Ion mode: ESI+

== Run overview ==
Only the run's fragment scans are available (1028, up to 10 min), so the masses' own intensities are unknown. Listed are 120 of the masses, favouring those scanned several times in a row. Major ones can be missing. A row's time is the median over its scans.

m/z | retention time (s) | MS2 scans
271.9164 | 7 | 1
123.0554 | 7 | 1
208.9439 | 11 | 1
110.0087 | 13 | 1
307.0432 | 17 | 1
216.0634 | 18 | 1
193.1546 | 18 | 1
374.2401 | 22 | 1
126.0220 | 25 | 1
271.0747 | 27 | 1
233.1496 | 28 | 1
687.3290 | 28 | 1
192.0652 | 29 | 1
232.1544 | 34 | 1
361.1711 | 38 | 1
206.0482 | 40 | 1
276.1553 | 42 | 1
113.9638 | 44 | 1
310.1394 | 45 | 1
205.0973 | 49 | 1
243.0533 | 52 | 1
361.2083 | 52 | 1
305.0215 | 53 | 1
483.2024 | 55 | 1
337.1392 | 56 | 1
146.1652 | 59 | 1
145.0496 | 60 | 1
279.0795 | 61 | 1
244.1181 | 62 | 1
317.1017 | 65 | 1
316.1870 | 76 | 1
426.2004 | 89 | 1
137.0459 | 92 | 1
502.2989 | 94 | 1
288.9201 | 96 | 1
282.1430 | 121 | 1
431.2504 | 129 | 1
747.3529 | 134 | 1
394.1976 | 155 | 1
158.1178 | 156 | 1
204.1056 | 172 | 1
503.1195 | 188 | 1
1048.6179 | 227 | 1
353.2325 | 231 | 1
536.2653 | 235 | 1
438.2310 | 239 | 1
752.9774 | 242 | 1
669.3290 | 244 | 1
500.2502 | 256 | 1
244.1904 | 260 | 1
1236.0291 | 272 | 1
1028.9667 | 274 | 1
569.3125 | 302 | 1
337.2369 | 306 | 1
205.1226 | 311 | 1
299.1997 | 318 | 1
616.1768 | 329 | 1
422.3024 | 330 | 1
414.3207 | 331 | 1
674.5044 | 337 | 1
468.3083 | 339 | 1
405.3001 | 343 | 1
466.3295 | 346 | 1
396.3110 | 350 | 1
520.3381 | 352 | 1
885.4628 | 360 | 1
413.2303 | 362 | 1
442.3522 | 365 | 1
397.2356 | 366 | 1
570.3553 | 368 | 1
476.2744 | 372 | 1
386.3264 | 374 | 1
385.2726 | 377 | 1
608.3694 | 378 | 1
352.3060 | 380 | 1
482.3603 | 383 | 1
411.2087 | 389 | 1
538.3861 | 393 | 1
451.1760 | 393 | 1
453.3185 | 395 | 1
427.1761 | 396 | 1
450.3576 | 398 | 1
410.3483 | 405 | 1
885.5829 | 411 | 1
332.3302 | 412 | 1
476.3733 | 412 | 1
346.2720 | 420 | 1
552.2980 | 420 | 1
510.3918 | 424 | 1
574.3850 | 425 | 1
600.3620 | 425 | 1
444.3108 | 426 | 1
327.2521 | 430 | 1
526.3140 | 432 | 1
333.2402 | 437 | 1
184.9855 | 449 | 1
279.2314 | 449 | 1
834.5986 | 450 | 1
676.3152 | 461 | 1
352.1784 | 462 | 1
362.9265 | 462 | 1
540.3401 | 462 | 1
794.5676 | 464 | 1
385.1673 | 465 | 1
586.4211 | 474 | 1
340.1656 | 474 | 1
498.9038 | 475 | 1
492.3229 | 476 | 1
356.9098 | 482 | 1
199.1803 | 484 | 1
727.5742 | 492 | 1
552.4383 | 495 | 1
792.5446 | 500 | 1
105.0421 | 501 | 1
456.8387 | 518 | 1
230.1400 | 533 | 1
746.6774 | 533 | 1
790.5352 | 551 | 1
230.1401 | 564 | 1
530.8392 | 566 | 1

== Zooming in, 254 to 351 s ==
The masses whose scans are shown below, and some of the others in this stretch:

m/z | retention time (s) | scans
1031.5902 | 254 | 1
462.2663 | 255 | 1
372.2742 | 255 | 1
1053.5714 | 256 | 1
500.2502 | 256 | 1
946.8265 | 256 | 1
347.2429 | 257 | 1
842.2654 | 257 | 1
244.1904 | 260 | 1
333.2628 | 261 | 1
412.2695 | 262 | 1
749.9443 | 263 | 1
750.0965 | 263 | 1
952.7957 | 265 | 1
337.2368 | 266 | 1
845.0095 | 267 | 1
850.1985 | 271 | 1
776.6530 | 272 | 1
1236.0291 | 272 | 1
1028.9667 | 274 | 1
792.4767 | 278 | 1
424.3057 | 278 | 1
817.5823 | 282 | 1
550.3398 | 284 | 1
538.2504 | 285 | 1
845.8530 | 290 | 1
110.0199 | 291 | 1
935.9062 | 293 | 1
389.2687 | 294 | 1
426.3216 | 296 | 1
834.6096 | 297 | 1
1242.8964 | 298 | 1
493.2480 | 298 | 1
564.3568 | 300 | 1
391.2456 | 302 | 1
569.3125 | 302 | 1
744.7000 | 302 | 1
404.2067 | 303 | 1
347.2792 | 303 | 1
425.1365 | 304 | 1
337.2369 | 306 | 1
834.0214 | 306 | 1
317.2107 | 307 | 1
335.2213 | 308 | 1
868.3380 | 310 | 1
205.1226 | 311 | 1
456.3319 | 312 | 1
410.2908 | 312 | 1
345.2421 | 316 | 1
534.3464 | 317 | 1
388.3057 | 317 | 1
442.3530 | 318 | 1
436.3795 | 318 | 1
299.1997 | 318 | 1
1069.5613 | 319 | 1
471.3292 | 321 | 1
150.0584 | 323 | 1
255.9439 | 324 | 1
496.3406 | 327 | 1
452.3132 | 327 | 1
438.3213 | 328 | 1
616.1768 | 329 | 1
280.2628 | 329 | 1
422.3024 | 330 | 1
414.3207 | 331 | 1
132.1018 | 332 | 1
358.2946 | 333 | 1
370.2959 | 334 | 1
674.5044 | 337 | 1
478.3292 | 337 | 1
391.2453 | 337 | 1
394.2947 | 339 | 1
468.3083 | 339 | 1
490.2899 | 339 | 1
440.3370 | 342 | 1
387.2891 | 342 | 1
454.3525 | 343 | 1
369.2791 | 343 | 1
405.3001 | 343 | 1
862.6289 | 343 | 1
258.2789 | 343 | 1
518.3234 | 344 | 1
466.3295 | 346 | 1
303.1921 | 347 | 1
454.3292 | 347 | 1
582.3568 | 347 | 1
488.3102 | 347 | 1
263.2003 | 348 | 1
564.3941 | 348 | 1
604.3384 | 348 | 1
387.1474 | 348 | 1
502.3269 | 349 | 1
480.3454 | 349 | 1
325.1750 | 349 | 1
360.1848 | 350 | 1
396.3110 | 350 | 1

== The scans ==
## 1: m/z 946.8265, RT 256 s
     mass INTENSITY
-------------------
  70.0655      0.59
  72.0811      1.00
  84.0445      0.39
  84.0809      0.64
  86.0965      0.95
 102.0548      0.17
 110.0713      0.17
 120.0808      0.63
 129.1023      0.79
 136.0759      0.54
By mass alone: 136.0759 C8H10NO+, 129.1023 C6H13N2O+, 120.0808 C8H10N+, 110.0713 C5H8N3+, 102.0548 C4H8NO2+, 86.0965 C5H12N+, 84.0809 C5H10N+, 84.0445 C4H6NO+, 72.0811 C4H10N+, 70.0655 C4H8N+.

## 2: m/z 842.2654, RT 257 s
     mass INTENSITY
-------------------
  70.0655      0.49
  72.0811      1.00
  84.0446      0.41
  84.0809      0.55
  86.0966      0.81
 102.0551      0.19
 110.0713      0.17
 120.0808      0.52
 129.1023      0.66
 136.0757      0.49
By mass alone: 136.0757 C8H10NO+, 129.1023 C6H13N2O+, 120.0808 C8H10N+, 110.0713 C5H8N3+, 102.0551 C4H8NO2+, 86.0966 C5H12N+, 84.0809 C5H10N+, 84.0446 C4H6NO+, 72.0811 C4H10N+, 70.0655 C4H8N+.

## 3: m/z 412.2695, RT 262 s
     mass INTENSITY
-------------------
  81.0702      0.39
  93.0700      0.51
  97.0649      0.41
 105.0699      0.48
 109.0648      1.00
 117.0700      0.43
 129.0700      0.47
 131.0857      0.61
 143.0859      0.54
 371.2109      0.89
C22H38NO6+; most likely C22H34O6 as [M+NH4]+. No structure assigned. (p = 0.76).
Possible structures for C22H34O6 [M+NH4]+ (probability):
CCC(O)C=CC1OC(C(O)CC=CCC=CCC=CCCC(=O)O)CC1O 0.06
CCC(O)C1CC(O)C(C=CC(O)CC=CCC=CCC=CCCC(=O)O)O1 0.04
CCC=CCC(O)C=CC1OC(C(O)CC=CCC=CCCC(=O)O)CC1O 0.03
other 0.87
Peak formulas, by exact mass:
m/z 81.0702 C6H9+
m/z 93.0700 C7H9+
m/z 97.0649 C6H9O+
m/z 105.0699 C8H9+
m/z 109.0648 C7H9O+
m/z 117.0700 C9H9+
m/z 129.0700 C10H9+
m/z 131.0857 C10H11+
m/z 143.0859 C11H11+

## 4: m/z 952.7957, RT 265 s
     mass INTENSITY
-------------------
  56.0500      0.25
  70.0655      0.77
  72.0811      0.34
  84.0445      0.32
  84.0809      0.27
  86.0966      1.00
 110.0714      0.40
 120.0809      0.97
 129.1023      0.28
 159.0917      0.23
By mass alone: 159.0917 C10H11N2+, 129.1023 C6H13N2O+, 120.0809 C8H10N+, 110.0714 C5H8N3+, 86.0966 C5H12N+, 84.0809 C5H10N+, 84.0445 C4H6NO+, 72.0811 C4H10N+, 70.0655 C4H8N+, 56.0500 C3H6N+.

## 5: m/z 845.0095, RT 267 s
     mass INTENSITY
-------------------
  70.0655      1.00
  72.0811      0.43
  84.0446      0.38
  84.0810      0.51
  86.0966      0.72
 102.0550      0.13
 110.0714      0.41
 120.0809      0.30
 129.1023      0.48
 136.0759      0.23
By mass alone: 136.0759 C8H10NO+, 129.1023 C6H13N2O+, 120.0809 C8H10N+, 110.0714 C5H8N3+, 102.0550 C4H8NO2+, 86.0966 C5H12N+, 84.0810 C5H10N+, 84.0446 C4H6NO+, 72.0811 C4H10N+, 70.0655 C4H8N+.

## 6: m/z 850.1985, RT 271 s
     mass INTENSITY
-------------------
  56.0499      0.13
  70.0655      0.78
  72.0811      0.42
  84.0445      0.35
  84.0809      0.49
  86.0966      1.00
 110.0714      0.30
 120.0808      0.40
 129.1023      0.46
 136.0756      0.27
By mass alone: 129.1023 C6H13N2O+, 120.0808 C8H10N+, 110.0714 C5H8N3+, 86.0966 C5H12N+, 84.0809 C5H10N+, 84.0445 C4H6NO+, 72.0811 C4H10N+, 70.0655 C4H8N+, 56.0499 C3H6N+.

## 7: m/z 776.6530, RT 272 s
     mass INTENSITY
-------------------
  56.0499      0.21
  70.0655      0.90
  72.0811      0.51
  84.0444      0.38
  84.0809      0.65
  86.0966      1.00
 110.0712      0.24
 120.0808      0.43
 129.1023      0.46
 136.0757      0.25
By mass alone: 129.1023 C6H13N2O+, 120.0808 C8H10N+, 110.0712 C5H8N3+, 86.0966 C5H12N+, 84.0809 C5H10N+, 84.0444 C4H6NO+, 72.0811 C4H10N+, 70.0655 C4H8N+, 56.0499 C3H6N+.

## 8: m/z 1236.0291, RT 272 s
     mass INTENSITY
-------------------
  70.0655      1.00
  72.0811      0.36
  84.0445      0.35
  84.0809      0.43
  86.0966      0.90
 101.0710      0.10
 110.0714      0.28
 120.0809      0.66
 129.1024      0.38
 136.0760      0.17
By mass alone: 136.0760 C8H10NO+, 129.1024 C6H13N2O+, 120.0809 C8H10N+, 110.0714 C5H8N3+, 101.0710 C4H9N2O+, 86.0966 C5H12N+, 84.0809 C5H10N+, 84.0445 C4H6NO+, 72.0811 C4H10N+, 70.0655 C4H8N+.

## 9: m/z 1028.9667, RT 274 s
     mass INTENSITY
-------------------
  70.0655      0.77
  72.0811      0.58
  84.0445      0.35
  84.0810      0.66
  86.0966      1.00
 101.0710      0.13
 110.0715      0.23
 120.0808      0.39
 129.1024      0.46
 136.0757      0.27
By mass alone: 136.0757 C8H10NO+, 129.1024 C6H13N2O+, 120.0808 C8H10N+, 110.0715 C5H8N3+, 101.0710 C4H9N2O+, 86.0966 C5H12N+, 84.0810 C5H10N+, 84.0445 C4H6NO+, 72.0811 C4H10N+, 70.0655 C4H8N+.

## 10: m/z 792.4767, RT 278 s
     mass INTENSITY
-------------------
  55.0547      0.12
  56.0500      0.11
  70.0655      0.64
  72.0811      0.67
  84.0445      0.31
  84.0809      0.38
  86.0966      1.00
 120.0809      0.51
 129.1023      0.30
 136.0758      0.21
By mass alone: 136.0758 C8H10NO+, 129.1023 C6H13N2O+, 120.0809 C8H10N+, 86.0966 C5H12N+, 84.0809 C5H10N+, 84.0445 C4H6NO+, 72.0811 C4H10N+, 70.0655 C4H8N+, 56.0500 C3H6N+, 55.0547 C4H7+.

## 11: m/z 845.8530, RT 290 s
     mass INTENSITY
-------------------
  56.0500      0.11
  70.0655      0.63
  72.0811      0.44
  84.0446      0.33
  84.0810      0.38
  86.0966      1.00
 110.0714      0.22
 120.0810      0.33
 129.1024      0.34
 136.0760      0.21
By mass alone: 136.0760 C8H10NO+, 129.1024 C6H13N2O+, 120.0810 C8H10N+, 110.0714 C5H8N3+, 86.0966 C5H12N+, 84.0810 C5H10N+, 84.0446 C4H6NO+, 72.0811 C4H10N+, 70.0655 C4H8N+, 56.0500 C3H6N+.

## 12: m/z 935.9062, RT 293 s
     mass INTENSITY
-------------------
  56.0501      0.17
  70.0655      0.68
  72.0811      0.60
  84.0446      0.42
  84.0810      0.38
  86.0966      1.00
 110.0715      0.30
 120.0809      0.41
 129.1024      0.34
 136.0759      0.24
By mass alone: 136.0759 C8H10NO+, 129.1024 C6H13N2O+, 120.0809 C8H10N+, 110.0715 C5H8N3+, 86.0966 C5H12N+, 84.0810 C5H10N+, 84.0446 C4H6NO+, 72.0811 C4H10N+, 70.0655 C4H8N+, 56.0501 C3H6N+.

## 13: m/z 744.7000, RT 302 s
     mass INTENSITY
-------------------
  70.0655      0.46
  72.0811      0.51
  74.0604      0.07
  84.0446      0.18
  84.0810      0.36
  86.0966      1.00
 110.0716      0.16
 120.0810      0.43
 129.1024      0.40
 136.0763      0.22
By mass alone: 136.0763 C8H10NO+, 129.1024 C6H13N2O+, 120.0810 C8H10N+, 86.0966 C5H12N+, 84.0810 C5H10N+, 84.0446 C4H6NO+, 74.0604 C3H8NO+, 72.0811 C4H10N+, 70.0655 C4H8N+.

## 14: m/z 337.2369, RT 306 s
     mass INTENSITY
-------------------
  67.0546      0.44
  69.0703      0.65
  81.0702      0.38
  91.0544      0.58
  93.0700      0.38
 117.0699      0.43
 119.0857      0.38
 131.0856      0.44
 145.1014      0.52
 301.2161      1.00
C20H33O4+; most likely C20H32O4 as [M+H]+. No structure assigned. (p = 0.74).
Possible structures for C20H32O4 [M+H]+ (probability):
PGB1, CCCCCC(O)C=CC1=C(CCCCCCC(=O)O)C(=O)CC1 0.11
other 0.89
Peak formulas, by exact mass:
m/z 67.0546 C5H7+
m/z 69.0703 C5H9+
m/z 81.0702 C6H9+
m/z 91.0544 C7H7+
m/z 93.0700 C7H9+
m/z 117.0699 C9H9+
m/z 119.0857 C9H11+
m/z 131.0856 C10H11+
m/z 145.1014 C11H13+
m/z 301.2161 C20H29O2+

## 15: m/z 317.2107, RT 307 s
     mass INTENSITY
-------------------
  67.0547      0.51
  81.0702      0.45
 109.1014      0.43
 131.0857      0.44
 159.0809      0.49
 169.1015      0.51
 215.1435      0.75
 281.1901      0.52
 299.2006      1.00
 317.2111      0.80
Ion formula C20H29O3+; adduct and structure open. (p = 1.00).
Peak formulas, by exact mass:
m/z 67.0547 C5H7+
m/z 81.0702 C6H9+
m/z 109.1014 C8H13+
m/z 131.0857 C10H11+
m/z 159.0809 C11H11O+
m/z 169.1015 C13H13+
m/z 215.1435 C15H19O+
m/z 281.1901 C20H25O+
m/z 299.2006 C20H27O2+
m/z 317.2111 C20H29O3+ precursor

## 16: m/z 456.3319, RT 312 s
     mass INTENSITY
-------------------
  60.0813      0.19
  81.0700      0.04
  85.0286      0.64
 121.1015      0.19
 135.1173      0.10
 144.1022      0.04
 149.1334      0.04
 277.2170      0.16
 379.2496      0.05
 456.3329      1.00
Lipid: CAR 18:2;O2 (C25H45NO6, [M+H]+).
Peak formulas, by exact mass:
m/z 60.0813 C3H10N+
m/z 81.0700 C6H9+
m/z 85.0286 C4H5O2+
m/z 121.1015 C9H13+
m/z 135.1173 C10H15+
m/z 144.1022 C7H14NO2+
m/z 149.1334 C11H17+
m/z 277.2170 C18H29O2+
m/z 379.2496 C22H35O5+
m/z 456.3329 C25H46NO6+ precursor

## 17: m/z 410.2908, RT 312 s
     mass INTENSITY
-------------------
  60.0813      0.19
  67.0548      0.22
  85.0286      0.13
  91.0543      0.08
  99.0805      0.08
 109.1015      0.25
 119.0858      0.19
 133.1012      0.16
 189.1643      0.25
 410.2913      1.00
Level 3: CAR 16:3;O | C23H39NO5 | [M+H]+.
Peak formulas, by exact mass:
m/z 60.0813 C3H10N+
m/z 67.0548 C5H7+
m/z 85.0286 C4H5O2+
m/z 91.0543 C7H7+
m/z 99.0805 C6H11O+
m/z 109.1015 C8H13+
m/z 119.0858 C9H11+
m/z 133.1012 C10H13+
m/z 189.1643 C14H21+
m/z 410.2913 C23H40NO5+ precursor

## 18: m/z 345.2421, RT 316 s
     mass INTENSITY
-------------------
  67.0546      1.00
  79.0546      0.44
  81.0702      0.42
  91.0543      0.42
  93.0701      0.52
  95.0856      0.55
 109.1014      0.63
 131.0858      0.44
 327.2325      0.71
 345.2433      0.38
Ion formula C22H33O3+; adduct and structure open. (p = 1.00).
Possible structures for C22H34O4 [M+H-H2O]+ (probability):
16,16-dimethyl Prostaglandin A2, CCCCC(C)(C)C(O)C=CC1C=CC(=O)C1CC=CCCCC(=O)O 0.07
O=C(O)CCCCCCC1C(=O)C=CC1C=CC(O)CC1CCCCC1 0.06
CCCCCC(O)C=CC1C=CC(=O)C1CC=CCCCCCC(=O)O 0.04
other 0.83
Peak formulas, by exact mass:
m/z 67.0546 C5H7+
m/z 79.0546 C6H7+
m/z 81.0702 C6H9+
m/z 91.0543 C7H7+
m/z 93.0701 C7H9+
m/z 95.0856 C7H11+
m/z 109.1014 C8H13+
m/z 131.0858 C10H11+
m/z 327.2325 C22H31O2+
m/z 345.2433 C22H33O3+ precursor

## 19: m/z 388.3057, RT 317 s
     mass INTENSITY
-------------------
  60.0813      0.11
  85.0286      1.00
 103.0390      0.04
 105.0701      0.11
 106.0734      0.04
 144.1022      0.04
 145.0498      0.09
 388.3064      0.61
Level 3: CAR 14:0;O | C21H41NO5 | [M+H]+.
Peak formulas, by exact mass:
m/z 60.0813 C3H10N+
m/z 85.0286 C4H5O2+
m/z 105.0701 C8H9+
m/z 145.0498 C6H9O4+
m/z 388.3064 C21H42NO5+ precursor

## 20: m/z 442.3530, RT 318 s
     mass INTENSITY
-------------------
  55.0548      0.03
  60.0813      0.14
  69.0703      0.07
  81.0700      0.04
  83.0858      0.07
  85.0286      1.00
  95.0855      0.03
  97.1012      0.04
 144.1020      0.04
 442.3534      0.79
Lipid: CAR 18:1;O (C25H47NO5, [M+H]+).
Peak formulas, by exact mass:
m/z 60.0813 C3H10N+
m/z 69.0703 C5H9+
m/z 83.0858 C6H11+
m/z 85.0286 C4H5O2+
m/z 97.1012 C7H13+
m/z 442.3534 C25H48NO5+ precursor

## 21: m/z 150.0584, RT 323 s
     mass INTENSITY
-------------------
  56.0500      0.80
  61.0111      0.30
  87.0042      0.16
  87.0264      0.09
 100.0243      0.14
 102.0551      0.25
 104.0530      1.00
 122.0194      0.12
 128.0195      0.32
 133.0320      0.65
[M+H]+ of Methionine (C5H11NO2S); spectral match. CSCCC(N)C(=O)O.
Peak formulas, by exact mass:
m/z 56.0500 C3H6N+
m/z 61.0111 C2H5S+
m/z 87.0264 C4H7S+
m/z 102.0551 C4H8NO2+
m/z 104.0530 C4H10NS+
m/z 133.0320 C5H9O2S+

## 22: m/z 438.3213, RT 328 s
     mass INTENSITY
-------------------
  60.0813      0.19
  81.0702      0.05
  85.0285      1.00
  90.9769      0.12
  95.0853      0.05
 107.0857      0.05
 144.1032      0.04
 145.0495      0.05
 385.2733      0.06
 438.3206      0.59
acylcarnitine; CAR 18:3;O; C25H43NO5; [M+H]+. The places of the oxygens and of any double bond are not determined.
Peak formulas, by exact mass:
m/z 60.0813 C3H10N+
m/z 81.0702 C6H9+
m/z 85.0285 C4H5O2+
m/z 95.0853 C7H11+
m/z 107.0857 C8H11+
m/z 145.0495 C6H9O4+
m/z 385.2733 C25H37O3+
m/z 438.3206 C25H44NO5+ precursor

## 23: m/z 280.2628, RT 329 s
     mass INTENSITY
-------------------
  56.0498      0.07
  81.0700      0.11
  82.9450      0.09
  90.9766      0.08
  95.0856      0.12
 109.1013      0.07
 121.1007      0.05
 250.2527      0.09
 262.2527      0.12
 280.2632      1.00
Ion formula probably C18H34NO+. (p = 0.77).
Peak formulas, by exact mass:
m/z 56.0498 C3H6N+
m/z 81.0700 C6H9+
m/z 95.0856 C7H11+
m/z 109.1013 C8H13+
m/z 121.1007 C9H13+
m/z 250.2527 C17H32N+
m/z 262.2527 C18H32N+
m/z 280.2632 C18H34NO+ precursor

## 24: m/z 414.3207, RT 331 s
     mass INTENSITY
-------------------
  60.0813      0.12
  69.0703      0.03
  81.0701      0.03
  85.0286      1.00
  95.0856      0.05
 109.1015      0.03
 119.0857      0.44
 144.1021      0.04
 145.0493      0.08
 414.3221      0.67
Level 3: CAR 16:1;O | C23H43NO5 | [M+H]+. Only the carbons, unsaturation and extra oxygens of the chain are known.
Peak formulas, by exact mass:
m/z 60.0813 C3H10N+
m/z 85.0286 C4H5O2+
m/z 95.0856 C7H11+
m/z 119.0857 C9H11+
m/z 145.0493 C6H9O4+
m/z 414.3221 C23H44NO5+ precursor

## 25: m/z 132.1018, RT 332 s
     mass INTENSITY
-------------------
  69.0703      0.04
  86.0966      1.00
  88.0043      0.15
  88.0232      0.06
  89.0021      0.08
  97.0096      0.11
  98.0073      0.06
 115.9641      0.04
C6H14NO2+; most likely C6H13NO2 as [M+H]+. No structure assigned. (p = 0.99). Likely class: Carboxylic acids and derivatives.
Possible structures for C6H13NO2 [M+H]+ (probability):
Leucine, CC(C)CC(N)C(=O)O 0.13
Isoleucine, CCC(C)C(N)C(=O)O 0.06
Norleucine, CCCCC(N)C(=O)O 0.04
other 0.77
Peak formulas, by exact mass:
m/z 86.0966 C5H12N+

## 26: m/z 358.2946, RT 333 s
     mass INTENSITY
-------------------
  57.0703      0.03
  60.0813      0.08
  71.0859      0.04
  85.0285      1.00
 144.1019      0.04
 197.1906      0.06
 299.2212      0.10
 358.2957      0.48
Lipid: CAR 13:0 (C20H39NO4, [M+H]+).
Peak formulas, by exact mass:
m/z 60.0813 C3H10N+
m/z 85.0285 C4H5O2+
m/z 144.1019 C7H14NO2+
m/z 197.1906 C13H25O+
m/z 299.2212 C17H31O4+
m/z 358.2957 C20H40NO4+ precursor

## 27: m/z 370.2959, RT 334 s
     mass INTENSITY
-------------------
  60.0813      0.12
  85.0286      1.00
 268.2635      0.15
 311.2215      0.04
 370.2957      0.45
Lipid: CAR 14:1 (C21H39NO4, [M+H]+). Double-bond position and branching are not determined.
Peak formulas, by exact mass:
m/z 60.0813 C3H10N+
m/z 85.0286 C4H5O2+
m/z 268.2635 C17H34NO+
m/z 311.2215 C18H31O4+
m/z 370.2957 C21H40NO4+ precursor

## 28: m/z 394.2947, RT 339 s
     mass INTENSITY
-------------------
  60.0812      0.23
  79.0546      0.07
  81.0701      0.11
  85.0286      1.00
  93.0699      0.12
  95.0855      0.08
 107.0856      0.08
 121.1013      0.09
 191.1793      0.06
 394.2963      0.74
Ion formula C23H40NO4+; adduct and structure open. (p = 1.00).
Peak formulas, by exact mass:
m/z 60.0812 C3H10N+
m/z 79.0546 C6H7+
m/z 81.0701 C6H9+
m/z 85.0286 C4H5O2+
m/z 93.0699 C7H9+
m/z 95.0855 C7H11+
m/z 107.0856 C8H11+
m/z 121.1013 C9H13+
m/z 191.1793 C14H23+
m/z 394.2963 C23H40NO4+ precursor

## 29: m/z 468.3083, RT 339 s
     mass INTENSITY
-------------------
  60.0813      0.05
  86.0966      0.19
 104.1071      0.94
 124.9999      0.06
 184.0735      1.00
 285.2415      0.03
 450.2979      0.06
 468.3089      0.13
lysophosphatidylcholine; LPC 14:0; C22H46NO7P; [M+H]+.
Peak formulas, by exact mass:
m/z 60.0813 C3H10N+
m/z 86.0966 C5H12N+
m/z 104.1071 C5H14NO+
m/z 124.9999 C2H6O4P+
m/z 184.0735 C5H15NO4P+
m/z 450.2979 C22H45NO6P+
m/z 468.3089 C22H47NO7P+ precursor

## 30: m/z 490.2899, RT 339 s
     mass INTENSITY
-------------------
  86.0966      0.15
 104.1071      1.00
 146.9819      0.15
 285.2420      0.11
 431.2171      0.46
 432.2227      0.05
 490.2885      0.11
Elutes with scan 29, and together they fit one molecule, C22H46NO7P, as [M+H]+ there and [M+Na]+ here. Lipid LPC 14:0 (C22H46NO7P, [M+Na]+), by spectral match.
Peak formulas, by exact mass:
m/z 86.0966 C5H12N+
m/z 104.1071 C5H14NO+
m/z 146.9819 C2H5NaO4P+
m/z 285.2420 C17H33O3+
m/z 431.2171 C19H37NaO7P+
m/z 490.2885 C22H46NNaO7P+ precursor

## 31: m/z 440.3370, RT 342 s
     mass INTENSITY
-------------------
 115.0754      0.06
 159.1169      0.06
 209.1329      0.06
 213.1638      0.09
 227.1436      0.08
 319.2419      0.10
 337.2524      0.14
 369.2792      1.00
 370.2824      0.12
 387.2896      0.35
Tentative: Cholic Acid, Methyl Ester (C25H42O5, [M+NH4]+), COC(=O)CCC(C)C1CCC2C3C(O)CC4CC(O)CCC4(C)C3CC(O)C12C, or a close isomer.
Peak formulas, by exact mass:
m/z 115.0754 C6H11O2+
m/z 159.1169 C12H15+
m/z 209.1329 C16H17+
m/z 213.1638 C16H21+
m/z 337.2524 C24H33O+
m/z 369.2792 C25H37O2+
m/z 387.2896 C25H39O3+

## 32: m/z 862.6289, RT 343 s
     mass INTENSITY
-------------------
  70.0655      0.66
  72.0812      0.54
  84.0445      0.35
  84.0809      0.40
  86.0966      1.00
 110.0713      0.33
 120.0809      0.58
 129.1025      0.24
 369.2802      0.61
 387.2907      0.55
By mass alone: 129.1025 C6H13N2O+, 120.0809 C8H10N+, 110.0713 C5H8N3+, 86.0966 C5H12N+, 84.0809 C5H10N+, 84.0445 C4H6NO+, 72.0812 C4H10N+, 70.0655 C4H8N+.

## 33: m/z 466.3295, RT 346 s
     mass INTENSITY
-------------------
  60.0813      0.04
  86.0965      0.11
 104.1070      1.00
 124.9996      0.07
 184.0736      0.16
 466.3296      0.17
Tentatively the lipid LPC O-15:1 (C23H48NO6P, [M+H]+). (p = 0.67).
Peak formulas, by exact mass:
m/z 86.0965 C5H12N+
m/z 104.1070 C5H14NO+
m/z 124.9996 C2H6O4P+
m/z 184.0736 C5H15NO4P+
m/z 466.3296 C23H49NO6P+ precursor

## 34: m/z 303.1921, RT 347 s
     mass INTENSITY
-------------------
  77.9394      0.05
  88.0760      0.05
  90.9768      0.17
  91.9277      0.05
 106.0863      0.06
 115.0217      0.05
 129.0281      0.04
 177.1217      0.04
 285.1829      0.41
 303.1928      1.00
Ion formula probably C17H28NaO3+. This scan alone may not settle the call.

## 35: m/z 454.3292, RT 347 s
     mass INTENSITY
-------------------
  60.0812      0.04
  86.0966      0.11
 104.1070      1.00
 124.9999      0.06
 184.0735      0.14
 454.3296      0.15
Probably LPC O-14:0, C22H48NO6P, as [M+H]+. (p = 0.81).
Peak formulas, by exact mass:
m/z 86.0966 C5H12N+
m/z 104.1070 C5H14NO+
m/z 124.9999 C2H6O4P+
m/z 184.0735 C5H15NO4P+
m/z 454.3296 C22H49NO6P+ precursor

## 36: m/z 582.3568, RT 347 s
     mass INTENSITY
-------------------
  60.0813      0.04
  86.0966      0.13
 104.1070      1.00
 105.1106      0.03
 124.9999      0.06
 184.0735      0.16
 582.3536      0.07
Tentatively the lipid LPC 23:6 (C31H53NO7P, [M]+). (p = 0.62).
Peak formulas, by exact mass:
m/z 60.0813 C3H10N+
m/z 86.0966 C5H12N+
m/z 104.1070 C5H14NO+
m/z 124.9999 C2H6O4P+
m/z 184.0735 C5H15NO4P+
m/z 582.3536 C31H53NO7P+ precursor

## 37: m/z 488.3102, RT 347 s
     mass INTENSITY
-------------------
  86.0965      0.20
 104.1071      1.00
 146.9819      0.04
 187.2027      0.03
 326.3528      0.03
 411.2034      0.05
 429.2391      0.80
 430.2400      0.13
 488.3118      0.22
Elutes with scan 33, and together they fit one molecule, C23H48NO6P, as [M+H]+ there and [M+Na]+ here. The ion is then C23H48NNaO6P+.
Peak formulas, by exact mass:
m/z 86.0965 C5H12N+
m/z 104.1071 C5H14NO+
m/z 146.9819 C2H5NaO4P+
m/z 429.2391 C20H39NaO6P+
m/z 488.3118 C23H48NNaO6P+ precursor

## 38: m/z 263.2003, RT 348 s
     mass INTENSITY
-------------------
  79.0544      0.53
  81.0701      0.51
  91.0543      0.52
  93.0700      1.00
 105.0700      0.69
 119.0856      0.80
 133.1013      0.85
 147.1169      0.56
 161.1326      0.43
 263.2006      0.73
Tentatively the lipid FA 17:3;O (C17H28O3, [M+H-H2O]+). (p = 0.69).
Peak formulas, by exact mass:
m/z 79.0544 C6H7+
m/z 81.0701 C6H9+
m/z 91.0543 C7H7+
m/z 93.0700 C7H9+
m/z 105.0700 C8H9+
m/z 119.0856 C9H11+
m/z 133.1013 C10H13+
m/z 147.1169 C11H15+
m/z 161.1326 C12H17+
m/z 263.2006 C17H27O2+ precursor

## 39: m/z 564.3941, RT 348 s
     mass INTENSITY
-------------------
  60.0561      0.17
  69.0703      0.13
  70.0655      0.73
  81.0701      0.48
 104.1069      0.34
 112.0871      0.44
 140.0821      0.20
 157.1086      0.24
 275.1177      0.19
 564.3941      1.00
Ion formula probably C30H54N5O3S+. (p = 0.60).
Possible structures for C30H53N5O3S [M+H]+ (probability):
COC(=O)C(CSCC=C(C)CCC=C(C)CCC=C(C)CCC=C(C)C)NC(=O)C(N)CCCN=C(N)N (in silico) 0.18
other 0.82
Peak formulas, by exact mass:
m/z 69.0703 C5H9+
m/z 70.0655 C4H8N+
m/z 81.0701 C6H9+
m/z 104.1069 C5H14NO+
m/z 112.0871 C5H10N3+
m/z 140.0821 C6H10N3O+
m/z 157.1086 C6H13N4O+
m/z 564.3941 C30H54N5O3S+ precursor

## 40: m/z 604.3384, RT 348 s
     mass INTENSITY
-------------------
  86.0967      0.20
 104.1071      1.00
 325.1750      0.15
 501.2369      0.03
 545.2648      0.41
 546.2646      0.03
Neutral losses: C3H9N to 545.2648. By mass alone: 104.1071 C5H14NO+, 86.0967 C5H12N+. Tentative formulas, best first: C35H46N3O6+ 0.19.

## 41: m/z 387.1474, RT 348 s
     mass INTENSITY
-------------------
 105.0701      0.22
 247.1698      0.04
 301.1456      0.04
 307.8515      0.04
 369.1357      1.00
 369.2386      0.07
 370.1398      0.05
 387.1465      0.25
Tentative formulas, best first: C18H27O7S+ 0.68; C20H24N2O4P+ 0.27. Top candidate: [M+H]+ of C18H26O7S. If C18H27O7S+: peaks explained: 369.1357 C18H25O6S+, 301.1456 C15H25O4S+, 105.0701 C8H9+.

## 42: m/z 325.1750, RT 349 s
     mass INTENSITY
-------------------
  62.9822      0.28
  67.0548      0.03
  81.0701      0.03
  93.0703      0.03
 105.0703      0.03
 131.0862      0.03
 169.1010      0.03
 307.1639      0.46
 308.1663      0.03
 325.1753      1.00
Ion formula probably C16H25N2O5+. The call may need more than this one scan.

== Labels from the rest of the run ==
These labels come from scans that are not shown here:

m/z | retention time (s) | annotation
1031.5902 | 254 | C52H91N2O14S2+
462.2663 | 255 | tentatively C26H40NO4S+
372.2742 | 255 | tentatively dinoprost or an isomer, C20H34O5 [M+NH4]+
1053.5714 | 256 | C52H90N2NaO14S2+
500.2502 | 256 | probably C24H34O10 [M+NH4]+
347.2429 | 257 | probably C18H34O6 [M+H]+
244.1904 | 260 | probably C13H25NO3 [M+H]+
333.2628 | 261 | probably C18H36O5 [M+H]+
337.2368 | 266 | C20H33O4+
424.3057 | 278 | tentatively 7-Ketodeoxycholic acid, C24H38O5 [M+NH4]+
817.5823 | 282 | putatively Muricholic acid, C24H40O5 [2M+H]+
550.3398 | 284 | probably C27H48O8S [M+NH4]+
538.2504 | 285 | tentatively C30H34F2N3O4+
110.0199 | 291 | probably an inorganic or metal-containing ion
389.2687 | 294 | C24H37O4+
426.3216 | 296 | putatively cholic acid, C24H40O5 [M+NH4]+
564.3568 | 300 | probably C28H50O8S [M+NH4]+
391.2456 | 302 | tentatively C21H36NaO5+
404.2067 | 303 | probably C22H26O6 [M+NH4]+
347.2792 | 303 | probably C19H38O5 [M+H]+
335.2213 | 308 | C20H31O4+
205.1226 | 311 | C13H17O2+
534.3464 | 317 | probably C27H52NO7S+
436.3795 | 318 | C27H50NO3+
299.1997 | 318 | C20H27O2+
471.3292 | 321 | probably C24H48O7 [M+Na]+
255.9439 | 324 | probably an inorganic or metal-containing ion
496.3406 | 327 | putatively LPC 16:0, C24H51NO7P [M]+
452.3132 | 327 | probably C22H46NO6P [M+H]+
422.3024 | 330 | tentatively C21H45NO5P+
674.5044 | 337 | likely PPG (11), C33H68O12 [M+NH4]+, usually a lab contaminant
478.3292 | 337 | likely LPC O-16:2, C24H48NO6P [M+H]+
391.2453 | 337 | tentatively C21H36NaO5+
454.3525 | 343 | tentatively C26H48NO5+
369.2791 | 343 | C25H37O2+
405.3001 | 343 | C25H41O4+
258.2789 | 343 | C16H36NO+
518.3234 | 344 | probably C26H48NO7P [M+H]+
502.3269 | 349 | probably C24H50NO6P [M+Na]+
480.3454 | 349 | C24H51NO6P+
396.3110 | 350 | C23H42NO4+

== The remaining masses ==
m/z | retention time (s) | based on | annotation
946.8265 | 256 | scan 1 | no label
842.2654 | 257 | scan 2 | no label
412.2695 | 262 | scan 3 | probably C22H34O6 [M+NH4]+
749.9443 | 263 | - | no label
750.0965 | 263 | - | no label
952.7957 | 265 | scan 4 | no label
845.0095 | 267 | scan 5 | no label
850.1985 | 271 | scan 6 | no label
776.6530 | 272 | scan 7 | no label
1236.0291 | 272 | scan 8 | no label
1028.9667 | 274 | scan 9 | no label
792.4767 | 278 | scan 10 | no label
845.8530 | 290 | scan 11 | no label
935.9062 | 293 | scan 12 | no label
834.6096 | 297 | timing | probably [2M+NH4]+ of the molecule that gives 426.3216 (putatively cholic acid)
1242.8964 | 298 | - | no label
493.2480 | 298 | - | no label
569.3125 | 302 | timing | probably [M+Na]+ of the molecule that gives 564.3568 (C28H50O8S)
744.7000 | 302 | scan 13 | no label
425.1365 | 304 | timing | probably [M+K]+ of the molecule that gives 404.2067 (C22H26O6)
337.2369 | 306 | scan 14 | probably C20H32O4 [M+H]+
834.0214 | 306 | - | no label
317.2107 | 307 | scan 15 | C20H29O3+
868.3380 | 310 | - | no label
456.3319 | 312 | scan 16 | CAR 18:2;O2, C25H45NO6 [M+H]+
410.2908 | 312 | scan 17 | CAR 16:3;O, C23H39NO5 [M+H]+
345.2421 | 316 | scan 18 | C22H33O3+
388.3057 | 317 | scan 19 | CAR 14:0;O, C21H41NO5 [M+H]+
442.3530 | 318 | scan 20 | CAR 18:1;O, C25H47NO5 [M+H]+
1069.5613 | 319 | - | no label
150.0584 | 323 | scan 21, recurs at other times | putatively Methionine, C5H11NO2S [M+H]+ (perhaps background, or a peak's tail)
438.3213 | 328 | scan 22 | CAR 18:3;O, C25H43NO5 [M+H]+
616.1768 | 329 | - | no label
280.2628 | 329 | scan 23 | tentatively C18H34NO+
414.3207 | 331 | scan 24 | CAR 16:1;O, C23H43NO5 [M+H]+
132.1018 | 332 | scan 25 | probably C6H13NO2 [M+H]+
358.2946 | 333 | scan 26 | CAR 13:0, C20H39NO4 [M+H]+
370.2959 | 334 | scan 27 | CAR 14:1, C21H39NO4 [M+H]+
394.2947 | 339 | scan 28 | C23H40NO4+
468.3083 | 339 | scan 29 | LPC 14:0, C22H46NO7P [M+H]+
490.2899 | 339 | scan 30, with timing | probably [M+Na]+ of the molecule that gives 468.3083 (LPC 14:0)
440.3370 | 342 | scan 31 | tentatively Cholic Acid, Methyl Ester or an isomer, C25H42O5 [M+NH4]+
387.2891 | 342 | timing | probably [M+H-2H2O]+ of the molecule that gives 440.3370 (tentatively Cholic Acid, Methyl Ester or an isomer)
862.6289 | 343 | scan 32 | no label
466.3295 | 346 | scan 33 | tentatively LPC O-15:1, C23H48NO6P [M+H]+
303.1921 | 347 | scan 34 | tentatively C17H28NaO3+
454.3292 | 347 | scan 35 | likely LPC O-14:0, C22H48NO6P [M+H]+
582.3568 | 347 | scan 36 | tentatively LPC 23:6, C31H53NO7P [M]+
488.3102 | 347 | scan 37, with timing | probably [M+Na]+ of the molecule that gives 466.3295 (tentatively LPC O-15:1)
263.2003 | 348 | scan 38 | tentatively FA 17:3;O, C17H28O3 [M+H-H2O]+
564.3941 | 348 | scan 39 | tentatively C30H54N5O3S+
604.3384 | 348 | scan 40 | no label
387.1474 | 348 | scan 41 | no label
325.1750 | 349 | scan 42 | tentatively C16H25N2O5+
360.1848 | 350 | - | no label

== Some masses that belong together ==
- At 296 s, 2 masses probably come from one molecule, putatively cholic acid (C24H40O5): 426.3216 [M+NH4]+ and 834.6096 [2M+NH4]+.
- At 300 s, 2 masses probably come from one molecule, C28H50O8S: 564.3568 [M+NH4]+ and 569.3125 [M+Na]+.
- At 303 s, 2 masses probably come from one molecule, C22H26O6: 404.2067 [M+NH4]+ and 425.1365 [M+K]+.
- At 339 s, 2 masses probably come from one molecule, LPC 14:0 (C22H46NO7P): 468.3083 [M+H]+ and 490.2899 [M+Na]+.
- At 342 s, 2 masses probably come from one molecule, tentatively Cholic Acid, Methyl Ester or an isomer (C25H42O5): 440.3370 [M+NH4]+ and 387.2891 [M+H-2H2O]+.
- At 346 s, 2 masses probably come from one molecule, tentatively LPC O-15:1 (C23H48NO6P): 466.3295 [M+H]+ and 488.3102 [M+Na]+.